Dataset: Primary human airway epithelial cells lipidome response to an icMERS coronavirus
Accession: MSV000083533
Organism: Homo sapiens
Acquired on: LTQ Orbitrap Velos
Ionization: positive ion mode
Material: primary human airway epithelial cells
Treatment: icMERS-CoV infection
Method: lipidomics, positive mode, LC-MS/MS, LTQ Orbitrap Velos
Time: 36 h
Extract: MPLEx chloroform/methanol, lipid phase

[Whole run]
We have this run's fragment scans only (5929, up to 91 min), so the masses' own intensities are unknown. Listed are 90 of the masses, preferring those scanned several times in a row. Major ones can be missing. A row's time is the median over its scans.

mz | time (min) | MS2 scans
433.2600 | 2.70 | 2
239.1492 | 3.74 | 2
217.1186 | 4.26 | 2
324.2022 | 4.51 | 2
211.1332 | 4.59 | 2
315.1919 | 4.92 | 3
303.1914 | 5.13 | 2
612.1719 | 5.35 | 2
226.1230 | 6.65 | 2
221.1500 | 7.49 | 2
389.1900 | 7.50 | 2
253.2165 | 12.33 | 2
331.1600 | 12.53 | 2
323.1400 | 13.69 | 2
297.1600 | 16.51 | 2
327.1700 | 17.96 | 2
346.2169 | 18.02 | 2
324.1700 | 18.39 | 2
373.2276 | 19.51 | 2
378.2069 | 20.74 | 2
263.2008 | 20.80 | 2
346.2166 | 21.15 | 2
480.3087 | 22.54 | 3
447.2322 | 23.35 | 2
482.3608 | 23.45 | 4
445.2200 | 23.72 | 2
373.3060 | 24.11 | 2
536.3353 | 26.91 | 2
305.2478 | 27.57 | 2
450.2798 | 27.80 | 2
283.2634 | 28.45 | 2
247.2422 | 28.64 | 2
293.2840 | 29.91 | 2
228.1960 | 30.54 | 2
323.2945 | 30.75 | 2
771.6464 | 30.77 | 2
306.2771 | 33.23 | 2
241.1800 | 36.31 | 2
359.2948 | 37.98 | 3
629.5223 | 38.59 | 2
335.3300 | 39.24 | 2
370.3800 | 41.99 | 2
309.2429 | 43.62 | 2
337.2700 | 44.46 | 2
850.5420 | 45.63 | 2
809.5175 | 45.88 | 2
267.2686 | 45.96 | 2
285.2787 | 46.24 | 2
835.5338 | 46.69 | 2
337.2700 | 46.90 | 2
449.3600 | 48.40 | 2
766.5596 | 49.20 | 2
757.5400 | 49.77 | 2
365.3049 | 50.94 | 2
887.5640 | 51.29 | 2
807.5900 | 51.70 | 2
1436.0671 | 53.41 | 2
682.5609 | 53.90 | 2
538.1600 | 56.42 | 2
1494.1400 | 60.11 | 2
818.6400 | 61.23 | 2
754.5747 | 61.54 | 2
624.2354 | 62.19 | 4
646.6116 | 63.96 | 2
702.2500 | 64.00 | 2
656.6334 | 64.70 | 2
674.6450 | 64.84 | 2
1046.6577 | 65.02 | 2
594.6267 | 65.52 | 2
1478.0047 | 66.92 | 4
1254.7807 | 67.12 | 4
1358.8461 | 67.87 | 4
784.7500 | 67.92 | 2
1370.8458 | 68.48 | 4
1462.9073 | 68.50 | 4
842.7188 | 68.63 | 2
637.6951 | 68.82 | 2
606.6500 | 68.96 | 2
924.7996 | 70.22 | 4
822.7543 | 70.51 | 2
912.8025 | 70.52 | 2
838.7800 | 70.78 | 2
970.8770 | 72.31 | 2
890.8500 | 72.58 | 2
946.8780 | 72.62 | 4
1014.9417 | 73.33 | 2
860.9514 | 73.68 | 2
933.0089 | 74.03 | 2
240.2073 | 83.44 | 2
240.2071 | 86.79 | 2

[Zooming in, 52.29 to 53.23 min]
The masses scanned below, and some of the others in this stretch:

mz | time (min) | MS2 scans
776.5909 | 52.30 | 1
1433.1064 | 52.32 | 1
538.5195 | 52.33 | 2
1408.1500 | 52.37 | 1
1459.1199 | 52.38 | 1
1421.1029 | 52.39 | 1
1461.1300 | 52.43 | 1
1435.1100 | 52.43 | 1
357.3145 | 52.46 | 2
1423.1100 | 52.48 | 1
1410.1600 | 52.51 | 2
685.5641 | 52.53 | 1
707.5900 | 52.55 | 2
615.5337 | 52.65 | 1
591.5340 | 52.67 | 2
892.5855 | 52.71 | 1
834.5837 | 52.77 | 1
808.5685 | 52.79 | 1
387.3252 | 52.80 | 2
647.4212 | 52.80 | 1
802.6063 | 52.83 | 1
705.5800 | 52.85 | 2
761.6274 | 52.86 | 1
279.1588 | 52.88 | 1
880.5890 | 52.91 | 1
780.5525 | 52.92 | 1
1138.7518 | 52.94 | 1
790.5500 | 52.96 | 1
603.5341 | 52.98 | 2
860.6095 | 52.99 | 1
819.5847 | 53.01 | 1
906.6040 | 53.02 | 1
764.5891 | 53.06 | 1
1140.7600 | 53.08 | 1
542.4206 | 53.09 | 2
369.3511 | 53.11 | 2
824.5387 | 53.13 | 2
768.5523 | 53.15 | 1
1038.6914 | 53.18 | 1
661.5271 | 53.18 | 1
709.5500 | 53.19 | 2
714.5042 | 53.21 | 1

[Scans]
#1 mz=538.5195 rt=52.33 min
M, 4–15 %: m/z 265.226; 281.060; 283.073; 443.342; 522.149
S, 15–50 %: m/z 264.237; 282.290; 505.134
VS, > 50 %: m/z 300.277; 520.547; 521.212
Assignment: Tentative composition C34H68NO3+. This scan alone may not settle the call. Much of the strong signal is not assigned to this ion.

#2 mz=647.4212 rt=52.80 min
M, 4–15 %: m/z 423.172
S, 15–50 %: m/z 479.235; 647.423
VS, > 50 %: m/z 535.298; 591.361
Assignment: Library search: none. Ranked ion formulas (unconfirmed): C30H63O14+ 0.71. The first would be C30H62O14 as [M+H]+. Assuming C30H63O14+: assigned ions: 591.361 C26H55O14+, 535.298 C22H47O14+, 479.235 C18H39O14+, 423.172 C14H31O14+. Mass differences fit C4H8 to 591.361.

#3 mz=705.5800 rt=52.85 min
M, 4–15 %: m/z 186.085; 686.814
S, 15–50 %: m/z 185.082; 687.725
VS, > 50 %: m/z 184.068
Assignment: The ion is C40H82O7P+. Much of the strong signal is not assigned to this ion.

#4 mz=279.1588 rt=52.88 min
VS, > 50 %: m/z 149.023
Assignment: C16H23O4+; most likely C16H22O4 as [M+H]+. No structure assigned. Estimated probability 0.83. Likely class: Benzene and substituted derivatives.
Assigned peaks:
- 149.023 = C8H5O3+ (C8H18O lost)

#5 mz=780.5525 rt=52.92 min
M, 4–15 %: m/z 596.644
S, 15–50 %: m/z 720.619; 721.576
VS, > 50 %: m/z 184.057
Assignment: Tentative composition C44H79NO8P+. This scan alone may not settle the call.

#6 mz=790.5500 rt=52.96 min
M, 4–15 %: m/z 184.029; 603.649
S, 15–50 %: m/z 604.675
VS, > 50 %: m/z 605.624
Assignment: Tentative composition C42H79NO10P+. What was isolated is the M+2 isotope of that ion.

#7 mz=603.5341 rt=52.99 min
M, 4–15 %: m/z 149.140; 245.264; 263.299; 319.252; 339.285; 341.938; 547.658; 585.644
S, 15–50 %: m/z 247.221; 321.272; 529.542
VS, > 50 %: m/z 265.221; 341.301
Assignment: Tentative composition C39H71O4+. Much of the strong signal is not assigned to this ion.

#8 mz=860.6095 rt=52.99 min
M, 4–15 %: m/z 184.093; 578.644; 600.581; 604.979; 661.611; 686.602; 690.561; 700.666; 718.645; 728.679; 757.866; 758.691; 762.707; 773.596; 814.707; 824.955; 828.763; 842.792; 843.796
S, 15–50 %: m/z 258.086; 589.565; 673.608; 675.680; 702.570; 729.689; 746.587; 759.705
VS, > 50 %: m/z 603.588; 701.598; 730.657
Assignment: Tentative composition C45H87N3O10P+. This ion alone may not settle the call. Estimated probability 0.55.
Assigned peaks:
- 184.093 = C4H14N3O5+
- 589.565 = C38H73N2O2+
- 600.581 = C39H74N3O+
- 675.680 = C44H87N2O2+ (CNO8P lost)
- 701.598 = C40H82N2O5P+ (C5H5NO5 lost)
- 718.645 = C44H84N3O4+ (CH3O6P lost)

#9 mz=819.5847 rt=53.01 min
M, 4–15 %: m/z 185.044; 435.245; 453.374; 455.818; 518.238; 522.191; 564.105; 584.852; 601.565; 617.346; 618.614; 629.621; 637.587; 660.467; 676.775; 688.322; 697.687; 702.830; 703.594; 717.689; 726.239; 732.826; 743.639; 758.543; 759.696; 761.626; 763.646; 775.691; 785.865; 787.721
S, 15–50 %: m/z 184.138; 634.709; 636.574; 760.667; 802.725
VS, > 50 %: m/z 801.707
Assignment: Tentative composition C43H84N2O10P+. This scan alone may not settle the call. Much of the strong signal is not assigned to this ion.

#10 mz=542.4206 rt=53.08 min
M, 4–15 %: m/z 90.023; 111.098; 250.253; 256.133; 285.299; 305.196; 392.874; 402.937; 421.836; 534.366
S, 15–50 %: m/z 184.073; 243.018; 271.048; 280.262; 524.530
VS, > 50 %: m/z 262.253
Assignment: Tentative composition C34H56NO4+. This scan alone may not settle the call. Estimated probability 0.71.
Assigned peaks:
- 250.253 = C17H32N+
- 256.133 = C16H18NO2+
- 262.253 = C18H32N+
- 280.262 = C18H34NO+

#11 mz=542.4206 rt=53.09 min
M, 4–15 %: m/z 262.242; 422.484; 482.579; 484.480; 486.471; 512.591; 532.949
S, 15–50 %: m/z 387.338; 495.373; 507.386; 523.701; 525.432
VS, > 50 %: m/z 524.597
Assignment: Tentative composition C34H56NO4+. This scan alone may not settle the call.

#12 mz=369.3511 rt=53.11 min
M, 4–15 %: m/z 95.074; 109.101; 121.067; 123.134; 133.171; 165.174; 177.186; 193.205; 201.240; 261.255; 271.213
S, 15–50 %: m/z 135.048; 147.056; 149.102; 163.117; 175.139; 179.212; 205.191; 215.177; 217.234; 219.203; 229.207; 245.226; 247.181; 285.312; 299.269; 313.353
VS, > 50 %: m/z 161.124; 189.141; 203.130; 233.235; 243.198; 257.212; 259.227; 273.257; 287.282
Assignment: The ion is C27H45+. This scan alone may not settle the call. Much of the strong signal is not assigned to this ion.

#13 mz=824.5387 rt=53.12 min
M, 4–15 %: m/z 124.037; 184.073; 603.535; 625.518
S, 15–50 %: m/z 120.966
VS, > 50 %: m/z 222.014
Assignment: C43H80NNaO10P+; most likely C43H80NO10P as [M+Na]+. No structure assigned. Estimated probability 0.96. Likely class: Glycerophospholipids.
Assigned peaks:
- 124.037 = C4H7NNaO2+
- 222.014 = C4H10NNaO6P+
Candidates for C43H80NO10P [M+Na]+, with the chance of each:
- CCCCCCCCC=CCCCCCCCC(=O)OCC(COP(=O)(O)OCC(N)C(=O)OC)OC(=O)CCCCCCCC=CCCCCCCCC, p=0.25
- CCCCCCCCC=CCCCCCCCC(=O)OCC(COP(=O)(O)OCCNCC(=O)O)OC(=O)CCCCCCCC=CCCCCCCCC (in silico), p=0.05
- other, p=0.70

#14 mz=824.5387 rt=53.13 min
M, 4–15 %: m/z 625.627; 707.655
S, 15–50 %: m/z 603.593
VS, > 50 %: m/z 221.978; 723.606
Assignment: C43H80NNaO10P+; most likely C43H80NO10P as [M+Na]+. No structure assigned. Estimated probability 0.90. Likely class: Glycerophospholipids. This scan alone may not settle the call.
Assigned peaks:
- 221.978 = C3H6NNaO7P+
Candidates for C43H80NO10P [M+Na]+, with the chance of each:
- CCCCCCCCC=CCCCCCCCC(=O)OCC(COP(=O)(O)OCC(N)C(=O)OC)OC(=O)CCCCCCCC=CCCCCCCCC, p=0.21
- CCCCCCCCC=CCCCCCCCC(=O)OCC(COP(=O)(O)OCCNCC(=O)O)OC(=O)CCCCCCCC=CCCCCCCCC (in silico), p=0.04
- other, p=0.75

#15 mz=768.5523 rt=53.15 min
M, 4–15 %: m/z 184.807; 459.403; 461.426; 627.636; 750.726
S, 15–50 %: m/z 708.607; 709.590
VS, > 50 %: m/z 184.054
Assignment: Tentative composition C43H79NO8P+.

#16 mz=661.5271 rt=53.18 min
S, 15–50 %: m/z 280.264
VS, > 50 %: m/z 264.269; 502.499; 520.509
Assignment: Likely the lipid PE-Cer 34:1;O2 (C36H73N2O6P, [M+H]+). Estimated probability 0.83.
Assigned peaks:
- 264.269 = C18H34N+
- 280.264 = C18H34NO+
- 502.499 = C34H64NO+
- 520.509 = C34H66NO2+ (C2H8NO4P lost)

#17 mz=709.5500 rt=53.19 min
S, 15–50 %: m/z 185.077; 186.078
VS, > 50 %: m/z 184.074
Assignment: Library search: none. Ranked ion formulas (unconfirmed): C37H78N2O8P+ 0.17.

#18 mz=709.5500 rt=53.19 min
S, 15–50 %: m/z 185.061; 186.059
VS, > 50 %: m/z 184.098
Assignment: A weak lead: PE 32:0, C37H74NO8P, [M+NH4]+. Estimated probability 0.53.
Assigned peaks:
- 185.061 = C12H9O2+

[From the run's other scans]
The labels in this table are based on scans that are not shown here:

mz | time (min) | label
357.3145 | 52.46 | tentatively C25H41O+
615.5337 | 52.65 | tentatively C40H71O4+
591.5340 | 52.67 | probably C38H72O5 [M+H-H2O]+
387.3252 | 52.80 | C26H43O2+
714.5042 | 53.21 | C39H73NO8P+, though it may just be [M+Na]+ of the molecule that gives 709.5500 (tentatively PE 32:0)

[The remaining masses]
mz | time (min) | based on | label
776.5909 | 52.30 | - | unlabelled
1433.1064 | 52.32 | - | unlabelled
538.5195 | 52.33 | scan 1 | tentatively C34H68NO3+ (the spectrum may be mixed)
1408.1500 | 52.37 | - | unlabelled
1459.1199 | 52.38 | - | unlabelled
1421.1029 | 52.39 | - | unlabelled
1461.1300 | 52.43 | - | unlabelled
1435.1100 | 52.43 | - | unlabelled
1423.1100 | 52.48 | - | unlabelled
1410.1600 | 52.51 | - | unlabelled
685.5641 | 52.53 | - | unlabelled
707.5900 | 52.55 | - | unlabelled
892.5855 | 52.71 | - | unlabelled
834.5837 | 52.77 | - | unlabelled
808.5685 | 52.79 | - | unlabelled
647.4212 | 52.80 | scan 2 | unlabelled
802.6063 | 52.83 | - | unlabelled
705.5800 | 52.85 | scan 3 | probably C40H82O7P+ (the spectrum may be mixed)
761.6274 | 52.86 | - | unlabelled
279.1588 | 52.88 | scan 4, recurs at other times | probably C16H22O4 [M+H]+ (perhaps background, or a peak's tail)
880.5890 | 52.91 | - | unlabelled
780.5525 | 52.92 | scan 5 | tentatively C44H79NO8P+
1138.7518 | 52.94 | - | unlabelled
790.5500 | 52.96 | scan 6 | perhaps an isotope peak of C42H79NO10P+
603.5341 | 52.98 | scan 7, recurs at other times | tentatively C39H71O4+ (the spectrum may be mixed) (perhaps background, or a peak's tail)
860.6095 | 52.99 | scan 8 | tentatively C45H87N3O10P+
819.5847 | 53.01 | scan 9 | tentatively C43H84N2O10P+ (the spectrum may be mixed)
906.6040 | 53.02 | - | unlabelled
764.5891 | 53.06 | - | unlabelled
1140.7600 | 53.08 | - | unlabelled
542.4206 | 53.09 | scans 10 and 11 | tentatively C34H56NO4+
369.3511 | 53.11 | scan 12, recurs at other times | probably C27H45+ (the spectrum may be mixed) (perhaps background, or a peak's tail)
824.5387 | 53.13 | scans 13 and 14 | probably C43H80NO10P [M+Na]+
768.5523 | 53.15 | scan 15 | tentatively C43H79NO8P+
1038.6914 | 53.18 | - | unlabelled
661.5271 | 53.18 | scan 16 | likely PE-Cer 34:1;O2, C36H73N2O6P [M+H]+
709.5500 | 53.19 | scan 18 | tentatively PE 32:0, C37H74NO8P [M+NH4]+